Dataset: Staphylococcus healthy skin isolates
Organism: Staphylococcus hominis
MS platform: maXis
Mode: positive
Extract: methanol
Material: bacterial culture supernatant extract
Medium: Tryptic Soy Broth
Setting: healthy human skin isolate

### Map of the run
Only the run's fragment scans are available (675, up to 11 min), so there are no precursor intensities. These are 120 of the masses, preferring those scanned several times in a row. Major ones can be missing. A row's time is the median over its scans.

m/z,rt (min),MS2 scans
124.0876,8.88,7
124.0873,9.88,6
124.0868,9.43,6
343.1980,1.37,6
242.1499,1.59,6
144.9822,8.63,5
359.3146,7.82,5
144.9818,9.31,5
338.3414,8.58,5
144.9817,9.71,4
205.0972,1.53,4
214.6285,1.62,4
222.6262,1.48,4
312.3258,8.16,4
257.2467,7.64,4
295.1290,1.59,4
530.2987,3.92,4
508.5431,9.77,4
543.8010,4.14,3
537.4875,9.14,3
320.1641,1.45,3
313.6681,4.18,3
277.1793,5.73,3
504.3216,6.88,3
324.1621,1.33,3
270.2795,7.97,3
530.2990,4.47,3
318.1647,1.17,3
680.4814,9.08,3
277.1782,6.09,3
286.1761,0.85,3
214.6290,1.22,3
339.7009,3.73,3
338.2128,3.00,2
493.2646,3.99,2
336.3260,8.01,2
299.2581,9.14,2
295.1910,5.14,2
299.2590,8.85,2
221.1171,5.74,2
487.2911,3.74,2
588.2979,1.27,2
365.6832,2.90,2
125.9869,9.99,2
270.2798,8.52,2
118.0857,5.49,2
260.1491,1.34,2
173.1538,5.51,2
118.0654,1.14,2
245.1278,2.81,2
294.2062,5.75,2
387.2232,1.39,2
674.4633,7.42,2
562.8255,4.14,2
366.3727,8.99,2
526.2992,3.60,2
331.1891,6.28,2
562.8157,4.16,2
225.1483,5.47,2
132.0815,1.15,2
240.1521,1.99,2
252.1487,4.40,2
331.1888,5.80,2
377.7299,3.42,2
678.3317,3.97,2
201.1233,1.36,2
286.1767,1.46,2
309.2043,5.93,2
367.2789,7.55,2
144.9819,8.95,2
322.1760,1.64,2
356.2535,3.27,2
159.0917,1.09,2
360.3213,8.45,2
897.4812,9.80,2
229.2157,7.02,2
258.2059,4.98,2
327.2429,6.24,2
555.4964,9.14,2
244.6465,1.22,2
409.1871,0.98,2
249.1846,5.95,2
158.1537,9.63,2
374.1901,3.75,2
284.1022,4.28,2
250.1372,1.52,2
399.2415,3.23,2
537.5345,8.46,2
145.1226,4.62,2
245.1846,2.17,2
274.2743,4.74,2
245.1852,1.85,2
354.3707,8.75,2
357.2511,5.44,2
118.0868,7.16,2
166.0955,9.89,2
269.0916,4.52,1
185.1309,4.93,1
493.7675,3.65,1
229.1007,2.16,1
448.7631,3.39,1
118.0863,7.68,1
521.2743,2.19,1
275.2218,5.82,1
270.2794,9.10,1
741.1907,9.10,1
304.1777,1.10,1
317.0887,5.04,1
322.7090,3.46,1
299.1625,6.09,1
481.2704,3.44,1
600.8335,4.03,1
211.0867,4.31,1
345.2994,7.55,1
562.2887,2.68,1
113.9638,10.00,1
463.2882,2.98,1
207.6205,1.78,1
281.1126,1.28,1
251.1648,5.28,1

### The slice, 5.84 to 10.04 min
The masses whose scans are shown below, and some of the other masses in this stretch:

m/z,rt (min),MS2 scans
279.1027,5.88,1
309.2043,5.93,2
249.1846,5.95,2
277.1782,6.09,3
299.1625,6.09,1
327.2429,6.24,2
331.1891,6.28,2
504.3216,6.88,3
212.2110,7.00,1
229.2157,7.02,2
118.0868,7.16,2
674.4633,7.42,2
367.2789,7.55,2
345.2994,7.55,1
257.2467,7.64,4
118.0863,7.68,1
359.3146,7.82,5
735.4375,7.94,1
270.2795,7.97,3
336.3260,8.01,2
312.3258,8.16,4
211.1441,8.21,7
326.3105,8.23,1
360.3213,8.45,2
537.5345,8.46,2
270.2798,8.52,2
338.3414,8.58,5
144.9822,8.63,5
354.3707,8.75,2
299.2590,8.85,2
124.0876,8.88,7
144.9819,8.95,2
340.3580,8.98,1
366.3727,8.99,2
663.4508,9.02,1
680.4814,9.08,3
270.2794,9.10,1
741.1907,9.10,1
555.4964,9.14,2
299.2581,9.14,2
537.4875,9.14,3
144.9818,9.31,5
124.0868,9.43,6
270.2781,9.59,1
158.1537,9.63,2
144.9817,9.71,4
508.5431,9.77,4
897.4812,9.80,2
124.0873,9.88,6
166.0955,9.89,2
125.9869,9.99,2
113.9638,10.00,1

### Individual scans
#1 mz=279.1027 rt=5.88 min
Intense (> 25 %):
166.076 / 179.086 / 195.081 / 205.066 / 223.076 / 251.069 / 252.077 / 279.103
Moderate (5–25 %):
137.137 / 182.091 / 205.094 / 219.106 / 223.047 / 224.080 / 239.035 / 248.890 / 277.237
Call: Ranked ion formulas (unconfirmed): C18H15O3+ 0.42.

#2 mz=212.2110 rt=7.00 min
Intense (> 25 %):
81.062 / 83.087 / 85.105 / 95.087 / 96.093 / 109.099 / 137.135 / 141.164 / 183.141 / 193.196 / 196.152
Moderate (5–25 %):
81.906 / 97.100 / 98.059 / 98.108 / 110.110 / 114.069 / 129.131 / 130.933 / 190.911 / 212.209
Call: By mass alone: 141.164 C10H21+, 97.100 C7H13+, 83.087 C6H11+.

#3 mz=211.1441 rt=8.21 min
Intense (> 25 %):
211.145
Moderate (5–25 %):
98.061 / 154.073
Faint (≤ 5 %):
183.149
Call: C11H19N2O2+; most likely C11H18N2O2 as [M+H]+. No structure assigned. (p = 0.94).
Peak formulas, by exact mass: 211.145 = C11H19N2O2+ precursor; 183.149 = C10H19N2O+ (CO lost); 98.061 = C5H8NO+
Possible structures for C11H18N2O2 [M+H]+ (probability): Cyclo(proline-leucine), CC(C)CC1NC(=O)C2CCCN2C1=O (0.36); something else (0.64)

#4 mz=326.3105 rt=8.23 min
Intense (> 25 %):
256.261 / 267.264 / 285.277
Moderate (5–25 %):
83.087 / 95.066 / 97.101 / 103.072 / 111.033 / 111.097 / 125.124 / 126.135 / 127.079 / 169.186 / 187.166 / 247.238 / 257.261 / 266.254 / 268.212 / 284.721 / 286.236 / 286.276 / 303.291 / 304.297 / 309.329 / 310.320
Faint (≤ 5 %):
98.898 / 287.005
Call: By mass alone: 97.101 C7H13+, 83.087 C6H11+.

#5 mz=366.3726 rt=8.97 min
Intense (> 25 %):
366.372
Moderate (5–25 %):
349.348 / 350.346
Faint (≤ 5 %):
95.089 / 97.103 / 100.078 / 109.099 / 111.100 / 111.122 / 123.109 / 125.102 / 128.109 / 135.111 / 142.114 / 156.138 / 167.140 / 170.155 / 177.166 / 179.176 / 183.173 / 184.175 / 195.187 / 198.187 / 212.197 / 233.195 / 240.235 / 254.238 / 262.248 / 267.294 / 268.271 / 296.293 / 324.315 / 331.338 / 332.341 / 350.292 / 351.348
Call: Composition C24H48NO+; not identified further. (p = 0.92).
Peak formulas, by exact mass: 366.372 = C24H48NO+ precursor; 349.348 = C24H45O+ (NH3 lost); 331.338 = C24H43+ (H2O + NH3 lost); 296.293 = C19H38NO+ (C5H10 lost); 198.187 = C12H24NO+; 183.173 = C12H23O+; 170.155 = C10H20NO+; 156.138 = C9H18NO+; 109.099 = C8H13+; 97.103 = C7H13+

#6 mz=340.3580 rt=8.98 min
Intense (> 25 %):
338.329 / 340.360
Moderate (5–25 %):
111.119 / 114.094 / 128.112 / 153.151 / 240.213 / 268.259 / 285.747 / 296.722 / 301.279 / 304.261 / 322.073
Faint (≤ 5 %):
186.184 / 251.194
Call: Tentative composition C22H46NO+. A better scan would help confirm this.

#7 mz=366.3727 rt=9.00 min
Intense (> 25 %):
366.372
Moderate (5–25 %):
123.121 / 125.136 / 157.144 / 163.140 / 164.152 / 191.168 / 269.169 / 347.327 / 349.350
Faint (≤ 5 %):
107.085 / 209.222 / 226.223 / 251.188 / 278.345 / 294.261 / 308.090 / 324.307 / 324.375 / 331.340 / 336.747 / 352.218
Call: Tentative composition C24H48NO+. A better scan would help confirm this.

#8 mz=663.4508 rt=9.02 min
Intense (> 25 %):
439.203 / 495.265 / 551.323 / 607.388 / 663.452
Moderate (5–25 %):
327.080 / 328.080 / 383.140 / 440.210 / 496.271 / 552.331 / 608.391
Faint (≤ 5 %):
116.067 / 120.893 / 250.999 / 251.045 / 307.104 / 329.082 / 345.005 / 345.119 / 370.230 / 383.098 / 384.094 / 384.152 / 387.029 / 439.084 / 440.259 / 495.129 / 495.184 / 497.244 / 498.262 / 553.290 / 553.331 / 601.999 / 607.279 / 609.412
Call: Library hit: Tris(2,4-di-tert-butylphenyl)phosphate; C42H63O4P; [M+H]+; CC(C)(C)c1ccc(OP(=O)(Oc2ccc(C(C)(C)C)cc2C(C)(C)C)Oc2ccc(C(C)(C)C)cc2C(C)(C)C)c(C(C)(C)C)c1. Belongs to Organic acids and derivatives / Organic phosphoric acids and derivatives.
Peak formulas, by exact mass: 663.452 = C42H64O4P+ precursor; 607.388 = C38H56O4P+ (C4H8 lost); 495.265 = C30H40O4P+; 439.203 = C26H32O4P+; 383.140 = C22H24O4P+

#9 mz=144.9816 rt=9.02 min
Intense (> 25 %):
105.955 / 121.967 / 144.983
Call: Tentative composition C5H2N2NaS+. A better scan would help confirm this.

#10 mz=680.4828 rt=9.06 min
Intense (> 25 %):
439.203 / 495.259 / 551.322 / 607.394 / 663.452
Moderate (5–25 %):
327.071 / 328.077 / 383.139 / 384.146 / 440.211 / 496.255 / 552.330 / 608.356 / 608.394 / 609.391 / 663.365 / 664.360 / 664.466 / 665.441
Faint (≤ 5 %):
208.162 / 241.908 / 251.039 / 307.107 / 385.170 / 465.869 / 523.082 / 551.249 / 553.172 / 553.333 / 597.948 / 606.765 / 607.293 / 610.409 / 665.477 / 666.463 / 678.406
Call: Appears at about the same time as scan 8, and the two masses fit one molecule, C42H63O4P, as [M+H]+ there and [M+NH4]+ here. [M+NH4]+ of C42H63O4P, probably Tris(2,4-di-tert-butylphenyl)phosphate, CC(C)(C)c1ccc(OP(=O)(Oc2ccc(C(C)(C)C)cc2C(C)(C)C)Oc2ccc(C(C)(C)C)cc2C(C)(C)C)c(C(C)(C)C)c1. A better scan would help confirm this. (p = 0.70).
Peak formulas, by exact mass: 663.452 = C42H64O4P+ (NH3 lost); 607.394 = C38H56O4P+ (C4H11N lost); 551.322 = C34H48O4P+; 496.255 = C29H39NO4P+; 439.203 = C26H32O4P+; 383.139 = C22H24O4P+
Possible structures for C42H63O4P [M+NH4]+ (probability): Tris(2,4-di-tert-butylphenyl)phosphate, CC(C)(C)c1ccc(OP(=O)(Oc2ccc(C(C)(C)C)cc2C(C)(C)C)Oc2ccc(C(C)(C)C)cc2C(C)(C)C)c(C(C)(C)C)c1 (0.70); something else (0.30)

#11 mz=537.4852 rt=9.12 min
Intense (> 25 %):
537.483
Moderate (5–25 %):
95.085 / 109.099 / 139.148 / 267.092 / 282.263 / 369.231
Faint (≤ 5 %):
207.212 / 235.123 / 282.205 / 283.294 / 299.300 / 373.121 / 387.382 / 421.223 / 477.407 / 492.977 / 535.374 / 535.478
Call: Tentative composition C34H65O4+. Another ion of the same compound would help confirm this.

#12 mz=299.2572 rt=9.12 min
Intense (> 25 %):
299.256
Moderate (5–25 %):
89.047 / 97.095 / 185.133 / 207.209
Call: Tentative composition C18H35O3+. Possibly formed in the source.

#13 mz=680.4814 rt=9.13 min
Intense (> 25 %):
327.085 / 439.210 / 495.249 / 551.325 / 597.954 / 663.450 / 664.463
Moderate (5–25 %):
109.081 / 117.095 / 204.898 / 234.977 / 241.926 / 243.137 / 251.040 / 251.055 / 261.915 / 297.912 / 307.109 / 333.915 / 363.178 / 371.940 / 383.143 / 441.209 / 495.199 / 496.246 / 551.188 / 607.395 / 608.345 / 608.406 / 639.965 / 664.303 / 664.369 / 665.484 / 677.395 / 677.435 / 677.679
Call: Comes out with scan 8, and the two masses fit one molecule, C42H63O4P, as [M+H]+ there and [M+NH4]+ here. So this ion is probably C42H67NO4P+.

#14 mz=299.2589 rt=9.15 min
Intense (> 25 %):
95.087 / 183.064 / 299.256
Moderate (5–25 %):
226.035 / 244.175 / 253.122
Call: Tentative composition C18H35O3+.

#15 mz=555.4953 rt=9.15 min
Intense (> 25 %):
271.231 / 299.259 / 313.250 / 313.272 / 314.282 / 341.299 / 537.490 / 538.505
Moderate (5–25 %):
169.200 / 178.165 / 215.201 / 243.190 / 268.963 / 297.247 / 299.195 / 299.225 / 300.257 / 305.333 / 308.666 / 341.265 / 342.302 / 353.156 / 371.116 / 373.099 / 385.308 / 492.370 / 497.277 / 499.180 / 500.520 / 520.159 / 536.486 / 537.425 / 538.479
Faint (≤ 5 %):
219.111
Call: Tentative composition C34H67O5+. Much of the strong signal is not assigned to this ion.

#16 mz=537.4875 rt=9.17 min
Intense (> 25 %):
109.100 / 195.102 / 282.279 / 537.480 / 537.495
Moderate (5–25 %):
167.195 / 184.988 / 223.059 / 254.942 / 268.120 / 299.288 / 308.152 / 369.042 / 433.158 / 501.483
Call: Tentative composition C34H65O4+. Another ion of the same compound would help confirm this.

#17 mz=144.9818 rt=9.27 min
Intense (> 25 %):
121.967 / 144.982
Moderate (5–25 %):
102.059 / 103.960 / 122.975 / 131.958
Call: Tentative composition C5H2N2NaS+. A better scan would help confirm this.

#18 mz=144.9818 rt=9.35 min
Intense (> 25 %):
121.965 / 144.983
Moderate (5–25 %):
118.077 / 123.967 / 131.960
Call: Tentative composition C5H2N2NaS+. A better scan would help confirm this.

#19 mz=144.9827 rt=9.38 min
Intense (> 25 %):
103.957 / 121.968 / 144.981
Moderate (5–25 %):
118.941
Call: Tentative composition C5H2N2NaS+. Much of the strong signal is not assigned to this ion.

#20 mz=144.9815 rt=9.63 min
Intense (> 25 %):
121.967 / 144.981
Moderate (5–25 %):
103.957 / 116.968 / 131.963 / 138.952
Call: Tentative composition C2H7ClO3P+.

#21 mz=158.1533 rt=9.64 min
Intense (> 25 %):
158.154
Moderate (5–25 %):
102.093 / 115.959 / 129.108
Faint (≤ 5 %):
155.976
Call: C9H20NO+; most likely C9H19NO as [M+H]+. No structure assigned.

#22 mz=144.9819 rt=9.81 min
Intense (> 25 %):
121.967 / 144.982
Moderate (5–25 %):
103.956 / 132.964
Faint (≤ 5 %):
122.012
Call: Reads as inorganic or metal-containing ion. (p = 0.80)

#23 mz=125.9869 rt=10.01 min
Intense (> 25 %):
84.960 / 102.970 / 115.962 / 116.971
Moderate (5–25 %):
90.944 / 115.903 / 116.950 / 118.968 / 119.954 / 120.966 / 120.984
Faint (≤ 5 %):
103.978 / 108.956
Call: Reads as inorganic or metal-containing ion. (p = 0.80)

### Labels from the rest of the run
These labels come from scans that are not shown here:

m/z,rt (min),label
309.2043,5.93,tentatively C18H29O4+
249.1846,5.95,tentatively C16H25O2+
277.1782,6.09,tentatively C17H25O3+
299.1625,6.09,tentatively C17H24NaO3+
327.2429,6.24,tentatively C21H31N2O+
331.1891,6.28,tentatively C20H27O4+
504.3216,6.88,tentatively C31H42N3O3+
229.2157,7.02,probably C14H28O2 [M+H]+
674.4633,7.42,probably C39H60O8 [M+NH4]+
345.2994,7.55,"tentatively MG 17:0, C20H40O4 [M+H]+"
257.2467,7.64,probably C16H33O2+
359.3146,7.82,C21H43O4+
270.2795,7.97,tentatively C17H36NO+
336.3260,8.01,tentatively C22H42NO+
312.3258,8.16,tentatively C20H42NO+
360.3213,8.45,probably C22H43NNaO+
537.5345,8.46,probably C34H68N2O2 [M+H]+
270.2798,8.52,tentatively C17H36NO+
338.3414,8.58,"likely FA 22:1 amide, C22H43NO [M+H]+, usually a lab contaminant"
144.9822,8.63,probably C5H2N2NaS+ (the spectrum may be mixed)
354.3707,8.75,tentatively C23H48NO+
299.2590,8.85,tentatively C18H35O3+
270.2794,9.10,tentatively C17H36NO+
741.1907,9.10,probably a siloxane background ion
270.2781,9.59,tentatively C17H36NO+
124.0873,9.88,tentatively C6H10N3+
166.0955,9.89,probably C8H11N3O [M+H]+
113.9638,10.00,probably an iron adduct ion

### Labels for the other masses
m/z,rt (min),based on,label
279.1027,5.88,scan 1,no label
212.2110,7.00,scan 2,no label
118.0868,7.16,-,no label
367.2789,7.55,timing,probably [M+Na]+ of the molecule that gives 345.2994 (tentatively MG 17:0)
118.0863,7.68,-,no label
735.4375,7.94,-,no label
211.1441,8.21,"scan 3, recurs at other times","probably C11H18N2O2 [M+H]+ (perhaps background, or a peak's tail)"
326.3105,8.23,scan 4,no label
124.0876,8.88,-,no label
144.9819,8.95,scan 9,tentatively C5H2N2NaS+
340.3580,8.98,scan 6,tentatively C22H46NO+
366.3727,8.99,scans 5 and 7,C24H48NO+
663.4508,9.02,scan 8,"putatively Tris(2,4-di-tert-butylphenyl)phosphate, C42H63O4P [M+H]+, usually a lab contaminant"
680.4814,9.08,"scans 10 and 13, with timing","probably [M+NH4]+ of the molecule that gives 663.4508 (putatively Tris(2,4-di-tert-butylphenyl)phosphate), usually a lab contaminant"
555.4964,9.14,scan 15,tentatively C34H67O5+ (the spectrum may be mixed)
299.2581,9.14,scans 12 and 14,tentatively C18H35O3+
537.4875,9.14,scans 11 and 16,tentatively C34H65O4+
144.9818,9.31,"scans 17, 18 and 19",tentatively C5H2N2NaS+
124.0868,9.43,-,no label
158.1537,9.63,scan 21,probably C9H19NO [M+H]+
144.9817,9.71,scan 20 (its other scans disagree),tentatively C2H7ClO3P+
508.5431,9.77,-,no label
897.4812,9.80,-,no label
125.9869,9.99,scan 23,probably an inorganic or metal-containing ion

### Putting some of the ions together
- At 7.55 min, 2 masses probably come from one molecule, tentatively MG 17:0 (C20H40O4): 345.2994 [M+H]+ and 367.2789 [M+Na]+.
- At 9.02 min, 2 masses probably come from one molecule, putatively Tris(2,4-di-tert-butylphenyl)phosphate (C42H63O4P), usually a lab contaminant: 663.4508 [M+H]+ and 680.4814 [M+NH4]+.